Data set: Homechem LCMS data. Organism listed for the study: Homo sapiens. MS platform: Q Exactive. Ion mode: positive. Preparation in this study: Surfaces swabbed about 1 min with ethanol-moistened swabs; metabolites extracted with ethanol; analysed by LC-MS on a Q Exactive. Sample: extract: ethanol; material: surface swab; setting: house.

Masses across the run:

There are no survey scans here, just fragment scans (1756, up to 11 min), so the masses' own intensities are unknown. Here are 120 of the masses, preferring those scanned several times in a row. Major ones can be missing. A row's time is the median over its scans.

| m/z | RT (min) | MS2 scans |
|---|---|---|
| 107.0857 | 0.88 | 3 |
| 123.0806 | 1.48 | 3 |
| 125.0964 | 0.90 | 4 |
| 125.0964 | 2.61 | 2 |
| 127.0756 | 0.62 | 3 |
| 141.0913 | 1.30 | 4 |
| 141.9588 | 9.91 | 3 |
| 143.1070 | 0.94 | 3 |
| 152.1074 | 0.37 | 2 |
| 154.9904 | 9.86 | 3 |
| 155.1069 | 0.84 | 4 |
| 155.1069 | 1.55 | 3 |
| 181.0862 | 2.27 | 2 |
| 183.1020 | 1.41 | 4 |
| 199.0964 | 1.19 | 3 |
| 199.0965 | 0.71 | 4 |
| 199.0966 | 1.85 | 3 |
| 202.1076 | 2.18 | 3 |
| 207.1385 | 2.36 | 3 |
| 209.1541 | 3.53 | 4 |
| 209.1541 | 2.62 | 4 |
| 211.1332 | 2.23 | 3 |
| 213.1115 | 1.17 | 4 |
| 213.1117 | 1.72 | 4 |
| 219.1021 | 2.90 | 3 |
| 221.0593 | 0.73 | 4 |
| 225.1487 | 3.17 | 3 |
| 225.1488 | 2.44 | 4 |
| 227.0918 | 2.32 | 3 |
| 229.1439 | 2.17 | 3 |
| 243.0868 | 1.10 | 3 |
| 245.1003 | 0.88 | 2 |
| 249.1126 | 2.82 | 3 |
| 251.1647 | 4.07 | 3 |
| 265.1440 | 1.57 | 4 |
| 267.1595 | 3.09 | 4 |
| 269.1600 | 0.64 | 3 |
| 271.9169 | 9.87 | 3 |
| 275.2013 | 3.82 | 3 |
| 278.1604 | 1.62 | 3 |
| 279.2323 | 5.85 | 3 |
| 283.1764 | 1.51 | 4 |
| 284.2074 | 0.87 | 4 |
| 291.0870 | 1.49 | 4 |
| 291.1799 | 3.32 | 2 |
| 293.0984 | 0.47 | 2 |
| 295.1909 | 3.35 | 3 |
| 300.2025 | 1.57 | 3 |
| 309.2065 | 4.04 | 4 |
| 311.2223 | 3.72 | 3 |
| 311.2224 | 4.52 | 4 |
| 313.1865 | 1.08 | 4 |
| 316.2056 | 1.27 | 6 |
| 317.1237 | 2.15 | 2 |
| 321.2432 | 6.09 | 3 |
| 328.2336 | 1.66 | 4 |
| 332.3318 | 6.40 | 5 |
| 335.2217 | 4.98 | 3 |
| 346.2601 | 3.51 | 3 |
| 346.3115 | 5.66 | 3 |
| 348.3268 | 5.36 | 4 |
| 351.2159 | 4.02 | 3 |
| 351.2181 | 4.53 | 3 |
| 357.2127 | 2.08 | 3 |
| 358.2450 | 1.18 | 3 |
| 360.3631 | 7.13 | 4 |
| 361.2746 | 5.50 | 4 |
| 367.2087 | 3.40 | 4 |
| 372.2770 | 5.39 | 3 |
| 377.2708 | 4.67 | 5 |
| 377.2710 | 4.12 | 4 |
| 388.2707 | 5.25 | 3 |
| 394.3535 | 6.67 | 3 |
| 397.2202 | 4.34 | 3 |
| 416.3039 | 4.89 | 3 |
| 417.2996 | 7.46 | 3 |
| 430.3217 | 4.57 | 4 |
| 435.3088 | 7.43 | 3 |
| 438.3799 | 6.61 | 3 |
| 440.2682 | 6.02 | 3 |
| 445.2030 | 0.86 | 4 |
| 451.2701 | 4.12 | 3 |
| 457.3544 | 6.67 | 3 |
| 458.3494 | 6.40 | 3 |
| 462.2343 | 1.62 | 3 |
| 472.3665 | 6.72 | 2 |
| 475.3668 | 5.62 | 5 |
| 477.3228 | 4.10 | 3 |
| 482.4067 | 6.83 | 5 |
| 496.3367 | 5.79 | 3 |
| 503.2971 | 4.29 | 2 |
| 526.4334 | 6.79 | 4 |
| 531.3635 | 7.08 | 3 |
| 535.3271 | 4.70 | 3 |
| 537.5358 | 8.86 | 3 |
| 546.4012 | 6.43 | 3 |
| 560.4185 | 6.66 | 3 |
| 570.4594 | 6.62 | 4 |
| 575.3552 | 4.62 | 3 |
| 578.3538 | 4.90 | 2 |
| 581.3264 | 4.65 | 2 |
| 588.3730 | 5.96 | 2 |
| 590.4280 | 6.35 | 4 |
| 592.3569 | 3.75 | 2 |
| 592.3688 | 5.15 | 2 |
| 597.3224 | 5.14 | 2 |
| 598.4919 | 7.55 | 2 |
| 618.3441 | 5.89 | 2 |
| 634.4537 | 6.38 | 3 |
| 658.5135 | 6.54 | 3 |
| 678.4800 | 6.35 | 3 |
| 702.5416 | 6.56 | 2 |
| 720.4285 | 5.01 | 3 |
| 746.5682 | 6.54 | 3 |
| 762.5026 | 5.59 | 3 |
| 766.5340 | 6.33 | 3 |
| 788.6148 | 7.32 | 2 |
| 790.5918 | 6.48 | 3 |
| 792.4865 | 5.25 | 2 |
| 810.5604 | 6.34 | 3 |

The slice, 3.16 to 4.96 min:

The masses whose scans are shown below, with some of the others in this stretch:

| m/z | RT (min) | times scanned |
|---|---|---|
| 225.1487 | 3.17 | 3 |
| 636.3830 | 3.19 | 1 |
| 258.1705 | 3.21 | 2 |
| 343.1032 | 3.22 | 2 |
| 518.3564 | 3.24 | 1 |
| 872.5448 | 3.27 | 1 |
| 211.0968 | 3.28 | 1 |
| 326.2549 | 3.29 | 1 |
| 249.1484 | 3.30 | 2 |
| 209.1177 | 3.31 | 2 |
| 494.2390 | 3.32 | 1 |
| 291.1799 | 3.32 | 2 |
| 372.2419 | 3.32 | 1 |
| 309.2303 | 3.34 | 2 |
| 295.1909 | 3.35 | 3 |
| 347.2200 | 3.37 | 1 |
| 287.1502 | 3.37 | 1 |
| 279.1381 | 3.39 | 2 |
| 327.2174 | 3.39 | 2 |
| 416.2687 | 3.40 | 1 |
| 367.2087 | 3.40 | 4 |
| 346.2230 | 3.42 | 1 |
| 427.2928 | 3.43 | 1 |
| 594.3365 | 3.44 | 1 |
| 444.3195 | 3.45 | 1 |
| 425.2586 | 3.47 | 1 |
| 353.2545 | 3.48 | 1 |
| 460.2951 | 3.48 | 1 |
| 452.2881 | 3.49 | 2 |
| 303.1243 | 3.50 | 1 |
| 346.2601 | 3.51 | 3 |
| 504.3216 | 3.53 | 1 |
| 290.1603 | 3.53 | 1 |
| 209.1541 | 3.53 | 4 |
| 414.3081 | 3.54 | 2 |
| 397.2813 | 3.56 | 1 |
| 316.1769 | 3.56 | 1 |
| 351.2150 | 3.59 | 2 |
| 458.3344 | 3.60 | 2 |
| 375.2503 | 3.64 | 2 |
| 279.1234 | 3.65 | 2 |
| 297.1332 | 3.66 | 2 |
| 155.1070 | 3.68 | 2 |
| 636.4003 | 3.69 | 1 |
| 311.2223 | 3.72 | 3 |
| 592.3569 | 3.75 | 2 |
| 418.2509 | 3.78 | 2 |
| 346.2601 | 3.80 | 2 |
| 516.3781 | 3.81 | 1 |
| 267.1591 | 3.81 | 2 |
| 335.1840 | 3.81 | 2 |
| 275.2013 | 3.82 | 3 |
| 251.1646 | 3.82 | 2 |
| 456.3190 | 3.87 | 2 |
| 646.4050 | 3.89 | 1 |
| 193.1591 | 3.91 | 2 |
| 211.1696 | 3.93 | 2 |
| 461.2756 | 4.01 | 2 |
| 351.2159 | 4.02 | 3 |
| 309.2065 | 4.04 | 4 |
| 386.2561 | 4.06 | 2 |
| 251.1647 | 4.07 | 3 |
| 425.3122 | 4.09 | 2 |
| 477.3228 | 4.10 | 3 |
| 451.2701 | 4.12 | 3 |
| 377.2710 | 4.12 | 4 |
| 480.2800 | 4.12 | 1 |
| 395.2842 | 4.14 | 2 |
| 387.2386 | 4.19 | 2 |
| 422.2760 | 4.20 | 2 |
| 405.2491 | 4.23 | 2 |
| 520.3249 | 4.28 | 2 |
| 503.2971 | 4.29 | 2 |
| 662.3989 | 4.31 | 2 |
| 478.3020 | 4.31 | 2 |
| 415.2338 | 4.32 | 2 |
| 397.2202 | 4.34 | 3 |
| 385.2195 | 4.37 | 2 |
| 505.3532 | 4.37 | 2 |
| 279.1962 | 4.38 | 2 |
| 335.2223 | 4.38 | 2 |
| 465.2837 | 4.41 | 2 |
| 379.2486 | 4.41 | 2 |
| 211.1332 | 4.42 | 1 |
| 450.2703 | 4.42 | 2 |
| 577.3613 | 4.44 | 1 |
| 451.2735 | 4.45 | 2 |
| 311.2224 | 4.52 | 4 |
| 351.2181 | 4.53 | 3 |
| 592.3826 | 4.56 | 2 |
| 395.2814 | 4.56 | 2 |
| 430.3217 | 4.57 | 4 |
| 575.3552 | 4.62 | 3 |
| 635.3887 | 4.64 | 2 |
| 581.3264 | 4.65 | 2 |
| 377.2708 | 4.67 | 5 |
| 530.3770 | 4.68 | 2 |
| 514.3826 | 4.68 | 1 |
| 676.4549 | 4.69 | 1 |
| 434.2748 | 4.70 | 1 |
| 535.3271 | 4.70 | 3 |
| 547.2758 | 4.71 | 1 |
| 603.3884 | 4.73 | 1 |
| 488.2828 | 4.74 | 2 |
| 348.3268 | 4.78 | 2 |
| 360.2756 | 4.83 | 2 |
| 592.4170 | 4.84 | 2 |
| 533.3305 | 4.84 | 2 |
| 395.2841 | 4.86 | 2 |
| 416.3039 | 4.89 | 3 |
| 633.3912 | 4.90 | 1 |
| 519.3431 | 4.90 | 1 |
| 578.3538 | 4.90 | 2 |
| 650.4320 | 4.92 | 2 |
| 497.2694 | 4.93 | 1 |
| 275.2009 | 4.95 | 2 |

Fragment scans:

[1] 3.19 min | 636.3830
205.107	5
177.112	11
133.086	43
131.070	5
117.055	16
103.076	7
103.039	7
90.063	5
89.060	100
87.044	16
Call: C27H58NO15+; most likely C27H54O15 as [M+NH4]+. No structure assigned.
Ranked candidates for C27H54O15 [M+NH4]+: O=C(O)CCOCCOCCOCCOCCOCCOCCOCCOCCOCCOCCOCCOCCO, p=0.13 | COC(=O)COCCOCCOCCOCCOCCOCCOCCOCCOCCOCCOCCOCCO, p=0.13 | something else, p=0.74
Fragment ions: 87.044 = C4H7O2+ | 89.060 = C4H9O2+ | 103.039 = C4H7O3+ | 103.076 = C5H11O2+ | 117.055 = C5H9O3+ | 131.070 = C6H11O3+ | 133.086 = C6H13O3+ | 177.112 = C8H17O4+ | 205.107 = C9H17O5+

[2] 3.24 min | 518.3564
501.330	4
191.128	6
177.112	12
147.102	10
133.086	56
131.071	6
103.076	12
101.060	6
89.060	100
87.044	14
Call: Level 3: related to the [M+NH4]+ ion of undecaethylene glycol, OCCOCCOCCOCCOCCOCCOCCOCCOCCOCCOCCO, with +CH2 -O (-1.9793 Da). So [M+NH4]+ of C23H48O11. The scaffold is a hypothesis.
Fragment ions: 87.044 = C4H7O2+ | 89.060 = C4H9O2+ | 131.071 = C6H11O3+ | 133.086 = C6H13O3+ | 177.112 = C8H17O4+ | 501.330 = C23H49O11+ loss of NH3

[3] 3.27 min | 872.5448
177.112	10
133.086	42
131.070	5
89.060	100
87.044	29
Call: [M+NH4]+ of C38H78O20, probably OCCOCCOCCOCCOCCOCCOCCOCCOCCOCCOCCOCCOCCOCCOCCOCCOCCOCCOCCO.
Ranked candidates for C38H78O20 [M+NH4]+: OCCOCCOCCOCCOCCOCCOCCOCCOCCOCCOCCOCCOCCOCCOCCOCCOCCOCCOCCO, p=0.73 | something else, p=0.27
Fragment ions: 87.044 = C4H7O2+ | 89.060 = C4H9O2+ | 131.070 = C6H11O3+ | 133.086 = C6H13O3+ | 177.112 = C8H17O4+

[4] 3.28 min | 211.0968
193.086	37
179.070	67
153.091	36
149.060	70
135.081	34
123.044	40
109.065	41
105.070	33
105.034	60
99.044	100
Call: Composition C11H15O4+; not identified further. Likely class: Benzene and substituted derivatives.
Fragment ions: 99.044 = C5H7O2+ | 105.034 = C7H5O+ | 105.070 = C8H9+ | 109.065 = C7H9O+ | 123.044 = C7H7O2+ loss of C4H8O2 | 135.081 = C9H11O+ loss of C2H4O3 | 149.060 = C9H9O2+ loss of C2H6O2 | 153.091 = C9H13O2+ loss of C2H2O2 | 179.070 = C10H11O3+ loss of CH4O | 193.086 = C11H13O3+ loss of H2O

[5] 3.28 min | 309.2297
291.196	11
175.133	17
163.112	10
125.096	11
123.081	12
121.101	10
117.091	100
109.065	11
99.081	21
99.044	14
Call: By mass alone: 121.101 C9H13+, 117.091 C6H13O2+, 109.065 C7H9O+, 99.081 C6H11O+, 99.044 C5H7O2+.

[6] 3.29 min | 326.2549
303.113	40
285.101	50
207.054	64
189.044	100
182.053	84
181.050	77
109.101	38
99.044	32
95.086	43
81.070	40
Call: By mass alone: 109.101 C8H13+, 99.044 C5H7O2+, 95.086 C7H11+, 81.070 C6H9+.

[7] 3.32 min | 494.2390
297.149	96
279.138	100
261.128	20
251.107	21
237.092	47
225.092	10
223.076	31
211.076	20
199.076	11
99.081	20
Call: Composition C25H36NO9+; not identified further.
Fragment ions: 99.081 = C6H11O+ | 199.076 = C13H11O2+ | 211.076 = C14H11O2+ | 223.076 = C15H11O2+ | 225.092 = C15H13O2+ | 237.092 = C16H13O2+ | 251.107 = C17H15O2+ | 261.128 = C19H17O+ | 297.149 = C19H21O3+

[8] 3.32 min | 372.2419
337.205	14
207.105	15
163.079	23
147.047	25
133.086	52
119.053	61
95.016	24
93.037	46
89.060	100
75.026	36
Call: Losses from the precursor: H2O + NH3 to 337.205. By mass alone: 133.086 C6H13O3+, 89.060 C4H9O2+. Possible markers: 133.086 (polyethylene glycol unit), 89.060 (polyethylene glycol unit).

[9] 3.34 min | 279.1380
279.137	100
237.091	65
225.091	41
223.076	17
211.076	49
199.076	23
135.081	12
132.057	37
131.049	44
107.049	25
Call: C19H19O2+; most likely C19H18O2 as [M+H]+. No structure assigned.
Ranked candidates: Oc1ccc2cc1Oc1ccc(cc1)CCC=CC=CC2 as [M+H]+, p=0.26 | Oc1ccc2cc1Oc1ccc(cc1)CCC=CC(O)CC2 as [M+H-H2O]+, p=0.04 | something else, p=0.70
Fragment ions: 107.049 = C7H7O+ | 131.049 = C9H7O+ | 132.057 = C9H8O+• | 135.081 = C9H11O+ | 199.076 = C13H11O2+ loss of C6H8 | 211.076 = C14H11O2+ loss of C5H8 | 223.076 = C15H11O2+ loss of C4H8 | 225.091 = C15H13O2+ loss of C4H6 | 237.091 = C16H13O2+ loss of C3H6 | 279.137 = precursor

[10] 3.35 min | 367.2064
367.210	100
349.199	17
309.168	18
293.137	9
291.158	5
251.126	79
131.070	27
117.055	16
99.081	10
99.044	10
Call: By mass alone: 131.070 C6H11O3+, 117.055 C5H9O3+, 99.081 C6H11O+, 99.044 C5H7O2+.

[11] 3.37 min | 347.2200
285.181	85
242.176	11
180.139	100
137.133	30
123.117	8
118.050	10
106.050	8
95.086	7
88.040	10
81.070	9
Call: [M+H]+ of C16H30N2O6; best candidate, uncertain: CC1(C)CC(NC(=O)OCCO)CC(C)(CNC(=O)OCCO)C1.
Ranked candidates for C16H30N2O6 [M+H]+: CC1(C)CC(NC(=O)OCCO)CC(C)(CNC(=O)OCCO)C1, p=0.63 | something else, p=0.37
Fragment ions: 81.070 = C6H9+ | 88.040 = C3H6NO2+ | 95.086 = C7H11+ | 106.050 = C3H8NO3+ | 118.050 = C4H8NO3+ | 123.117 = C9H15+ | 137.133 = C10H17+ | 180.139 = C11H18NO+ | 242.176 = C13H24NO3+ | 285.181 = C14H25N2O4+ loss of C2H6O2

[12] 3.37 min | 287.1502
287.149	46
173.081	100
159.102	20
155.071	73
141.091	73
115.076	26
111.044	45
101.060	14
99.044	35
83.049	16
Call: Ion formula probably C14H23O6+.
Fragment ions: 83.049 = C5H7O+ | 99.044 = C5H7O2+ | 101.060 = C5H9O2+ | 111.044 = C6H7O2+ | 115.076 = C6H11O2+ | 141.091 = C8H13O2+ | 155.071 = C8H11O3+ | 159.102 = C8H15O3+ | 173.081 = C8H13O4+ | 287.149 = precursor

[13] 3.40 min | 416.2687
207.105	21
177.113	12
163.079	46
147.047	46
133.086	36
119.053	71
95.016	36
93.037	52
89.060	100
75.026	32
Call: By mass alone: 133.086 C6H13O3+, 89.060 C4H9O2+. Possible markers: 133.086 (polyethylene glycol unit), 89.060 (polyethylene glycol unit).

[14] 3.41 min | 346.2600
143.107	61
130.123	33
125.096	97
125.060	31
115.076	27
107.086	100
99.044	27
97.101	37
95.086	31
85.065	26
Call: Ion formula probably C18H36NO5+.
Fragment ions: 85.065 = C5H9O+ | 95.086 = C7H11+ | 97.101 = C7H13+ | 99.044 = C5H7O2+ | 107.086 = C8H11+ | 115.076 = C6H11O2+ | 125.060 = C7H9O2+ | 125.096 = C8H13O+ | 130.123 = C7H16NO+ | 143.107 = C8H15O2+

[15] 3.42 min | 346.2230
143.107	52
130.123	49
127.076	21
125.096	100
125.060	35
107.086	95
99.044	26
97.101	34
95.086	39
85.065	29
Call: Composition C17H32NO6+; not identified further. This scan alone may not settle the call.
Fragment ions: 85.065 = C5H9O+ | 95.086 = C7H11+ | 97.101 = C7H13+ | 99.044 = C5H7O2+ | 107.086 = C8H11+ | 125.060 = C7H9O2+ | 125.096 = C8H13O+ | 127.076 = C7H11O2+ | 143.107 = C8H15O2+

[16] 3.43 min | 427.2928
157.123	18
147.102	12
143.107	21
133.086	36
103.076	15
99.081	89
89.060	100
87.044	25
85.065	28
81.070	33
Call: Ion formula probably C20H43O9+. This scan alone may not settle the call.
Fragment ions: 81.070 = C6H9+ | 85.065 = C5H9O+ | 87.044 = C4H7O2+ | 89.060 = C4H9O2+ | 99.081 = C6H11O+ | 103.076 = C5H11O2+ | 133.086 = C6H13O3+ | 143.107 = C8H15O2+ | 147.102 = C7H15O3+ | 157.123 = C9H17O2+

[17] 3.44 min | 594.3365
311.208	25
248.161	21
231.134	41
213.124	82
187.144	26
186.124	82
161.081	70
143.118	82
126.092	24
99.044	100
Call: By mass alone: 161.081 C7H13O4+, 143.118 C7H15N2O+, 126.092 C7H12NO+, 99.044 C5H7O2+.

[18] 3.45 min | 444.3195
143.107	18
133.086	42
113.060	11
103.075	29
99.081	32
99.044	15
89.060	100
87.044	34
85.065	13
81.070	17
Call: Ion formula probably C20H46NO9+. This scan alone may not settle the call.
Fragment ions: 81.070 = C6H9+ | 85.065 = C5H9O+ | 87.044 = C4H7O2+ | 89.060 = C4H9O2+ | 99.044 = C5H7O2+ | 99.081 = C6H11O+ | 103.075 = C5H11O2+ | 113.060 = C6H9O2+ | 133.086 = C6H13O3+ | 143.107 = C8H15O2+

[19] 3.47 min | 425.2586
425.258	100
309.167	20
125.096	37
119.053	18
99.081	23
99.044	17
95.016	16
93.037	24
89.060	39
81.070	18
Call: By mass alone: 125.096 C8H13O+, 99.081 C6H11O+, 99.044 C5H7O2+, 89.060 C4H9O2+, 81.070 C6H9+. Possible markers: 89.060 (polyethylene glycol unit).

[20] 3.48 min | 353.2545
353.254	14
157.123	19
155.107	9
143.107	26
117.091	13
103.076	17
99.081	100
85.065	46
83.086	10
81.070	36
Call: C17H37O7+; most likely C17H36O7 as [M+H]+. No structure assigned. This scan alone may not settle the call.
Ranked candidates for C17H36O7 [M+H]+: CC(O)COC(C)COC(C)COC(C)COC(C)COCCO (in silico), p=0.05 | CC(CO)OCC(C)OCC(C)OCC(C)OCC(C)OCCO (in silico), p=0.05 | something else, p=0.90
Fragment ions: 81.070 = C6H9+ | 83.086 = C6H11+ | 85.065 = C5H9O+ | 99.081 = C6H11O+ | 103.076 = C5H11O2+ | 117.091 = C6H13O2+ | 143.107 = C8H15O2+ | 155.107 = C9H15O2+ | 157.123 = C9H17O2+ | 353.254 = precursor

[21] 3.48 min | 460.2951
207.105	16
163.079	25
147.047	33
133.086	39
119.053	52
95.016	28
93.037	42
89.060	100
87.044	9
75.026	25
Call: By mass alone: 133.086 C6H13O3+, 89.060 C4H9O2+, 87.044 C4H7O2+. Possible markers: 133.086 (polyethylene glycol unit), 89.060 (polyethylene glycol unit).

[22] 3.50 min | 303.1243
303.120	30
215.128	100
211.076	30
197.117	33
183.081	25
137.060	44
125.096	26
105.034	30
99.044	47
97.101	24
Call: Composition C17H19O5+; not identified further. This scan alone may not settle the call.
Fragment ions: 97.101 = C7H13+ | 99.044 = C5H7O2+ | 105.034 = C7H5O+ | 125.096 = C8H13O+ | 137.060 = C8H9O2+ | 183.081 = C13H11O+ | 211.076 = C14H11O2+ loss of C3H8O3 | 303.120 = precursor

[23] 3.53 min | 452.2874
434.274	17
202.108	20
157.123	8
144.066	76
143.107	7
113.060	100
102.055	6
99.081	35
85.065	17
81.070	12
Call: Tentative formulas, best first: C21H42NO9+, score 0.69. Assuming C21H42NO9+: fragments: 434.274 C21H40NO8+, 202.108 C9H16NO4+, 157.123 C9H17O2+, 144.066 C6H10NO3+, 143.107 C8H15O2+, 113.060 C6H9O2+, 102.055 C4H8NO2+, 99.081 C6H11O+, 85.065 C5H9O+, 81.070 C6H9+.

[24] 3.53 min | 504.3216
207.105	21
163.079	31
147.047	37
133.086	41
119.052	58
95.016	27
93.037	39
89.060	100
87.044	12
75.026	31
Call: By mass alone: 133.086 C6H13O3+, 89.060 C4H9O2+, 87.044 C4H7O2+. Possible markers: 133.086 (polyethylene glycol unit), 89.060 (polyethylene glycol unit).

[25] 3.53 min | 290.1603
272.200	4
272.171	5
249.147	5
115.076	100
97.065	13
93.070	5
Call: Ion formula probably C13H24NO6+.
Fragment ions: 93.070 = C7H9+ | 97.065 = C6H9O+ | 115.076 = C6H11O2+

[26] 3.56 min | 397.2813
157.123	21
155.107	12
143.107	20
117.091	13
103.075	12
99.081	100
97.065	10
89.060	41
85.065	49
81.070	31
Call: C19H41O8+; most likely C19H40O8 as [M+H]+. No structure assigned. Likely class: Organooxygen compounds. This scan alone may not settle the call.
Ranked candidates for C19H40O8 [M+H]+: CC(CO)OCC(C)OCC(C)OCC(C)OCC(C)OCCOCCO (in silico), p=0.05 | COCC(O)COC(C)COC(C)COC(C)COC(C)COC(C)CO, p=0.05 | something else, p=0.90
Fragment ions: 81.070 = C6H9+ | 85.065 = C5H9O+ | 89.060 = C4H9O2+ | 97.065 = C6H9O+ | 99.081 = C6H11O+ | 103.075 = C5H11O2+ | 117.091 = C6H13O2+ | 143.107 = C8H15O2+ | 155.107 = C9H15O2+ | 157.123 = C9H17O2+

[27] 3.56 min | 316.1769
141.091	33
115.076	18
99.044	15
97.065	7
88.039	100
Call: By mass alone: 141.091 C8H13O2+, 115.076 C6H11O2+, 99.044 C5H7O2+, 97.065 C6H9O+, 88.039 C3H6NO2+. Tentative formulas, best first: C15H26NO6+, score 0.46.

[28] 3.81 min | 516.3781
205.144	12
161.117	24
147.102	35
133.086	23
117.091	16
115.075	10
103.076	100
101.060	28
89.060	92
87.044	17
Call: C24H54NO10+; most likely C24H50O10 as [M+NH4]+. No structure assigned. Likely class: Organooxygen compounds.
Fragment ions: 87.044 = C4H7O2+ | 89.060 = C4H9O2+ | 101.060 = C5H9O2+ | 103.076 = C5H11O2+ | 115.075 = C6H11O2+ | 117.091 = C6H13O2+ | 133.086 = C6H13O3+ | 147.102 = C7H15O3+ | 161.117 = C8H17O3+ | 205.144 = C10H21O4+

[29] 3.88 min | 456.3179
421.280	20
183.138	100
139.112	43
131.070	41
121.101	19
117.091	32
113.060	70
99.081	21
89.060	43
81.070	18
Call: C21H46NO9+; most likely C21H42O9 as [M+NH4]+. No structure assigned.
Ranked candidates for C21H42O9 [M+NH4]+: O=C(CCCCCCCCO)OCCOCCOCCOCCOCCOCCO (in silico), p=0.07 | O=C(O)CCCCCCCCOCCOCCOCCOCCOCCOCCO (in silico), p=0.03 | something else, p=0.90
Fragment ions: 81.070 = C6H9+ | 89.060 = C4H9O2+ | 99.081 = C6H11O+ | 113.060 = C6H9O2+ | 117.091 = C6H13O2+ | 121.101 = C9H13+ | 131.070 = C6H11O3+ | 139.112 = C9H15O+ | 183.138 = C11H19O2+ | 421.280 = C21H41O8+ loss of H2O + NH3

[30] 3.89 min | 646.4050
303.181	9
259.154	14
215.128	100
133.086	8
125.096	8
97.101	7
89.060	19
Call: C29H60NO14+; most likely C29H56O14 as [M+NH4]+. No structure assigned.
Ranked candidates for C29H56O14 [M+NH4]+: O=C(O)CCCCCCCC(=O)OCCOCCOCCOCCOCCOCCOCCOCCOCCOCCO (in silico), p=0.16 | something else, p=0.84
Fragment ions: 89.060 = C4H9O2+ | 97.101 = C7H13+ | 125.096 = C8H13O+ | 133.086 = C6H13O3+ | 215.128 = C11H19O4+ | 259.154 = C13H23O5+ | 303.181 = C15H27O6+

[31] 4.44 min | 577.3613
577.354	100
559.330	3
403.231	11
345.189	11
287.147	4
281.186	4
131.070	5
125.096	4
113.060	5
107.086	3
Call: Ion formula probably C28H51N2O10+. The selected precursor is its M+2 isotope peak.

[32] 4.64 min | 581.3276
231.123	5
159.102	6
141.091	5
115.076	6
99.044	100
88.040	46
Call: By mass alone: 159.102 C8H15O3+, 141.091 C8H13O2+, 115.076 C6H11O2+, 99.044 C5H7O2+, 88.040 C3H6NO2+.

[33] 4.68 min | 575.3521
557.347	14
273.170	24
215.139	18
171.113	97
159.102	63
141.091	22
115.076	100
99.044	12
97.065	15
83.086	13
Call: C28H51N2O10+; most likely C28H50N2O10 as [M+H]+. No structure assigned. This scan alone may not settle the call.
Fragment ions: 83.086 = C6H11+ | 97.065 = C6H9O+ | 99.044 = C5H7O2+ | 115.076 = C6H11O2+ | 141.091 = C8H13O2+ | 159.102 = C8H15O3+ | 171.113 = C8H15N2O2+ | 215.139 = C10H19N2O3+ | 273.170 = C14H25O5+

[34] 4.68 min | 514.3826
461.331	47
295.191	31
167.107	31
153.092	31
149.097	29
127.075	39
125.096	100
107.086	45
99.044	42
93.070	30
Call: By mass alone: 153.092 C9H13O2+, 149.097 C10H13O+, 127.075 C7H11O2+, 125.096 C8H13O+, 107.086 C8H11+, 99.044 C5H7O2+, 93.070 C7H9+.

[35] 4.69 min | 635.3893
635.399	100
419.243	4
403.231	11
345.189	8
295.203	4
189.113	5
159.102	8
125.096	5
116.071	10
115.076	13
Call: By mass alone: 159.102 C8H15O3+, 125.096 C8H13O+, 116.071 C5H10NO2+, 115.076 C6H11O2+.

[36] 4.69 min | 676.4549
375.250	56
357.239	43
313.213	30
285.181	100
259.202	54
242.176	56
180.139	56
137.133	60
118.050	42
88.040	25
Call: Tentative formulas, best first: C37H62N3O8+, score 0.78. Assuming C37H62N3O8+: assigned ions: 375.250 C18H35N2O6+, 357.239 C18H33N2O5+, 313.213 C16H29N2O4+, 285.181 C14H25N2O4+, 259.202 C13H27N2O3+, 242.176 C13H24NO3+, 180.139 C11H18NO+, 137.133 C10H17+, 118.050 C4H8NO3+, 88.040 C3H6NO2+.

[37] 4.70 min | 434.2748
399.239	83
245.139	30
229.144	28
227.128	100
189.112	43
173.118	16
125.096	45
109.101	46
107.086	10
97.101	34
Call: C21H40NO8+; most likely C21H36O8 as [M+NH4]+. No structure assigned.
Fragment ions: 97.101 = C7H13+ | 107.086 = C8H11+ | 109.101 = C8H13+ | 125.096 = C8H13O+ | 173.118 = C9H17O3+ | 189.112 = C9H17O4+ | 227.128 = C12H19O4+ | 229.144 = C12H21O4+ | 245.139 = C12H21O5+ | 399.239 = C21H35O7+ loss of H2O + NH3

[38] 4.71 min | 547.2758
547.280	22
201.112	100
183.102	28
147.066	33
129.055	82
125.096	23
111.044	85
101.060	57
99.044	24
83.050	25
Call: C26H43O12+; most likely C26H42O12 as [M+H]+. No structure assigned. Likely class: Carboxylic acids and derivatives.
Ranked candidates for C26H42O12 [M+H]+: O=C(O)CCCCC(=O)OCCCCOC(=O)CCCCC(=O)OCCCCOC(=O)CCCCC(=O)O (in silico), p=0.13 | something else, p=0.87
Fragment ions: 83.050 = C5H7O+ | 99.044 = C5H7O2+ | 101.060 = C5H9O2+ | 111.044 = C6H7O2+ | 125.096 = C8H13O+ | 129.055 = C6H9O3+ | 147.066 = C6H11O4+ | 183.102 = C10H15O3+ | 201.112 = C10H17O4+ | 547.280 = precursor

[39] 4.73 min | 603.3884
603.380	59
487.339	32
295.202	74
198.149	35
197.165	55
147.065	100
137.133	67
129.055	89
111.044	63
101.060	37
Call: By mass alone: 137.133 C10H17+, 129.055 C6H9O3+, 111.044 C6H7O2+, 101.060 C5H9O2+.

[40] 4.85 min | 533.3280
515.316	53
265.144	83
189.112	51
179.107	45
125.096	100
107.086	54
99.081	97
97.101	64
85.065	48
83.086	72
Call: Level 4: C34H45O5+.
Fragment ions: 83.086 = C6H11+ | 85.065 = C5H9O+ | 97.101 = C7H13+ | 99.081 = C6H11O+ | 107.086 = C8H11+ | 125.096 = C8H13O+ | 179.107 = C11H15O2+ | 189.112 = C9H17O4+ | 265.144 = C15H21O4+ | 515.316 = C34H43O4+ loss of H2O

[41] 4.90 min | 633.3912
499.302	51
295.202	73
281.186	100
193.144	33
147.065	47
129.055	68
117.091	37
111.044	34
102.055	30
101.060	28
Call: By mass alone: 147.065 C6H11O4+, 129.055 C6H9O3+, 117.091 C6H13O2+, 111.044 C6H7O2+, 102.055 C4H8NO2+, 101.060 C5H9O2+. Tentative formulas, best first: C38H53N2O6+, score 0.29.

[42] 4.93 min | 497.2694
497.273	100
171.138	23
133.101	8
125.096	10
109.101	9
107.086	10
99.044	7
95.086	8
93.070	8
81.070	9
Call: Tentative formulas, best first: C33H37O4+, score 0.77. Assuming C33H37O4+: assigned ions: 171.138 C10H19O2+, 133.101 C10H13+, 125.096 C8H13O+, 109.101 C8H13+, 107.086 C8H11+, 99.044 C5H7O2+, 95.086 C7H11+, 93.070 C7H9+, 81.070 C6H9+.

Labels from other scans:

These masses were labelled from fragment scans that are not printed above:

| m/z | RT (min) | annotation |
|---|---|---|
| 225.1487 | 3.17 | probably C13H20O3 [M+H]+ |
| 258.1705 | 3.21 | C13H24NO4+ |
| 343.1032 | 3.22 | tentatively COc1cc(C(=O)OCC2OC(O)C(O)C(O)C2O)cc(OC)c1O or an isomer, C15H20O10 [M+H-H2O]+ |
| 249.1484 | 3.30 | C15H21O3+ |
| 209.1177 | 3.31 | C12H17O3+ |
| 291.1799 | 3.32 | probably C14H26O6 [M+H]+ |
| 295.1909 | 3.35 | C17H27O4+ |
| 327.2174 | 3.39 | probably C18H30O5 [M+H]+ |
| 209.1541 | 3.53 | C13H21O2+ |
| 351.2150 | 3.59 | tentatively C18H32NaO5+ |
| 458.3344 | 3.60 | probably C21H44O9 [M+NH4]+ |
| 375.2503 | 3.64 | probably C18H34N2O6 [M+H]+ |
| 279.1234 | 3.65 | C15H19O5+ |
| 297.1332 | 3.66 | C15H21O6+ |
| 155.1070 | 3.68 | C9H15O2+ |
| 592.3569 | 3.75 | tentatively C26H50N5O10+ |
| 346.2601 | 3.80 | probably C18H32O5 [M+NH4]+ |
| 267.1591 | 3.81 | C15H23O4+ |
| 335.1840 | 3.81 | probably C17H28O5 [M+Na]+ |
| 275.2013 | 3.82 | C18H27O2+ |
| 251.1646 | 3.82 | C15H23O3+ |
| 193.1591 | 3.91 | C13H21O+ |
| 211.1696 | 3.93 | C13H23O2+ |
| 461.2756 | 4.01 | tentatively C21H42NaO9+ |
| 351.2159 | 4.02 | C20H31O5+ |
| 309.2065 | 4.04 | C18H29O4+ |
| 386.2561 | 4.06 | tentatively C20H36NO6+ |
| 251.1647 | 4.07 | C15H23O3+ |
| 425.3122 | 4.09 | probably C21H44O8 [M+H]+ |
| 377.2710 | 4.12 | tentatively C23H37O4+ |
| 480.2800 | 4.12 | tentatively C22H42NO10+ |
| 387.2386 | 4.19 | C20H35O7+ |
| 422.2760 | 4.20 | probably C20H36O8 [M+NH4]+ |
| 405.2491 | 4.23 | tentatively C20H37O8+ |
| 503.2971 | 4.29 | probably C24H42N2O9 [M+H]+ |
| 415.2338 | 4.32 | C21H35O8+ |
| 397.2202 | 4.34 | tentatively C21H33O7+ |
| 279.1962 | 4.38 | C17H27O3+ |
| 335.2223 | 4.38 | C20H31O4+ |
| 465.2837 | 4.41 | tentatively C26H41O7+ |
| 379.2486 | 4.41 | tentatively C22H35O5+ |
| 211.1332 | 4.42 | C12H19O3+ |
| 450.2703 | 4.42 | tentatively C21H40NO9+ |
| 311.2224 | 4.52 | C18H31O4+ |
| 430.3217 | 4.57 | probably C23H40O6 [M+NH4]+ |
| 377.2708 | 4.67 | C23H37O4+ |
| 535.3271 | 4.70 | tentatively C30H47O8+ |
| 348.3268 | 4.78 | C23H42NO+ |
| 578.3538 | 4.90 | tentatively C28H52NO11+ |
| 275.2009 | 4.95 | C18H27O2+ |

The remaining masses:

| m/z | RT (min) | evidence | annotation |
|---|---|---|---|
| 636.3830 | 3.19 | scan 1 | probably C27H54O15 [M+NH4]+ |
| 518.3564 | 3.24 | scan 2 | probably C23H48O11 [M+NH4]+, in a PEG-type series, so probably a contaminant |
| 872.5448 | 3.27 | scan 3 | likely OCCOCCOCCOCCOCCOCCOCCOCCOCCOCCOCCOCCOCCOCCOCCOCCOCCOCCOCCO, C38H78O20 [M+NH4]+, usually a lab contaminant |
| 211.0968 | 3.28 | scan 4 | C11H15O4+ |
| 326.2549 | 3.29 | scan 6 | unknown |
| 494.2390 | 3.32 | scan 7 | C25H36NO9+ |
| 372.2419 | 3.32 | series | probably an ethoxylated polymer, in a series with steps of C2H4O |
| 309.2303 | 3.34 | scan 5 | unknown |
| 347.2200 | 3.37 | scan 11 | tentatively CC1(C)CC(NC(=O)OCCO)CC(C)(CNC(=O)OCCO)C1, C16H30N2O6 [M+H]+, usually a lab contaminant |
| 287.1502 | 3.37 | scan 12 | tentatively C14H23O6+ |
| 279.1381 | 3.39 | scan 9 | probably C19H18O2 [M+H]+ |
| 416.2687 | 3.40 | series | probably an ethoxylated polymer, in a series with steps of C2H4O |
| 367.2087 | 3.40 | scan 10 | unknown |
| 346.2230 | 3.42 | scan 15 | probably C17H32NO6+ |
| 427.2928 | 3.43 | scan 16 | tentatively C20H43O9+ |
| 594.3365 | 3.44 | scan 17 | unknown |
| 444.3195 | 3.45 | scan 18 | tentatively C20H46NO9+ |
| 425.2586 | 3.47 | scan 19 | unknown |
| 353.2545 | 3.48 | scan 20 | probably C17H36O7 [M+H]+ |
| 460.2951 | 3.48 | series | probably an ethoxylated polymer, in a series with steps of C2H4O |
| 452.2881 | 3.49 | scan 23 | unknown |
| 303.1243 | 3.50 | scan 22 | probably C17H19O5+ |
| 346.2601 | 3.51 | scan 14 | tentatively C18H36NO5+ |
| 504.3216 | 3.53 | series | probably an ethoxylated polymer, in a series with steps of C2H4O |
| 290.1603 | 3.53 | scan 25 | tentatively C13H24NO6+ |
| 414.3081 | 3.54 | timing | probably [M+NH4]+ of the molecule that gives 397.2813 (C19H40O8) |
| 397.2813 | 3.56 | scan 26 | probably C19H40O8 [M+H]+ |
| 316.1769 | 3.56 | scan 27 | unknown |
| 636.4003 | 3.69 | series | probably an ethoxylated polymer, in a series with steps of C2H4O |
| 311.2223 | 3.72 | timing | probably [M+H-H2O]+ of the molecule that gives 346.2601 (C18H32O5) |
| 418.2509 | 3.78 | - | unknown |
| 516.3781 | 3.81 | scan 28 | probably C24H50O10 [M+NH4]+ |
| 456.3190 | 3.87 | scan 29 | probably C21H42O9 [M+NH4]+ |
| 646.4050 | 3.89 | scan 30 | probably C29H56O14 [M+NH4]+ |
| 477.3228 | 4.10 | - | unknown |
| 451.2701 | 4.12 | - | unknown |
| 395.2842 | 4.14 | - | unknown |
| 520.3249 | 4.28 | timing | probably [M+NH4]+ of the molecule that gives 503.2971 (C24H42N2O9) |
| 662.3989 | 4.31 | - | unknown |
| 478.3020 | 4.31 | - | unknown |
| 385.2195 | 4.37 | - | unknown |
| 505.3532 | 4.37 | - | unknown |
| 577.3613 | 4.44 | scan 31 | perhaps an isotope peak of C28H51N2O10+ |
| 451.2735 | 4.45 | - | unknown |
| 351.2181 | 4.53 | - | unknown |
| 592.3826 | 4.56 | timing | probably [M+NH4]+ of the molecule that gives 575.3552 (C28H50N2O10) |
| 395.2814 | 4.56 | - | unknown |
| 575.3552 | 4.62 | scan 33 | probably C28H50N2O10 [M+H]+ |
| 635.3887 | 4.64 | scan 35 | unknown |
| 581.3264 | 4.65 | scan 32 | unknown |
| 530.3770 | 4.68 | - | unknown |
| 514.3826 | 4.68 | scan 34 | unknown |
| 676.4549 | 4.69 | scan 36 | unknown |
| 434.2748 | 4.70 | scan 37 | probably C21H36O8 [M+NH4]+ |
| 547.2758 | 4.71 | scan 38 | probably C26H42O12 [M+H]+ |
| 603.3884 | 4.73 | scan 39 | unknown |
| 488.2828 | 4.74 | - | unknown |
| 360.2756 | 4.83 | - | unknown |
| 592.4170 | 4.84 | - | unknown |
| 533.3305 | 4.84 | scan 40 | C34H45O5+ |
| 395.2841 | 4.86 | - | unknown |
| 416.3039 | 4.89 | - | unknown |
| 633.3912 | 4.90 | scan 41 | unknown |
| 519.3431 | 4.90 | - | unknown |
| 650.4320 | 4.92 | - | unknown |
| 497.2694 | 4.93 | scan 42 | unknown |

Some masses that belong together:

- At 3.56 min, 2 masses probably come from one molecule, C19H40O8: 397.2813 [M+H]+ and 414.3081 [M+NH4]+.
- At 3.80 min, 2 masses probably come from one molecule, C18H32O5: 346.2601 [M+NH4]+ and 311.2223 [M+H-H2O]+.
- At 4.29 min, 2 masses probably come from one molecule, C24H42N2O9: 503.2971 [M+H]+ and 520.3249 [M+NH4]+.
- At 4.62 min, 2 masses probably come from one molecule, C28H50N2O10: 575.3552 [M+H]+ and 592.3826 [M+NH4]+.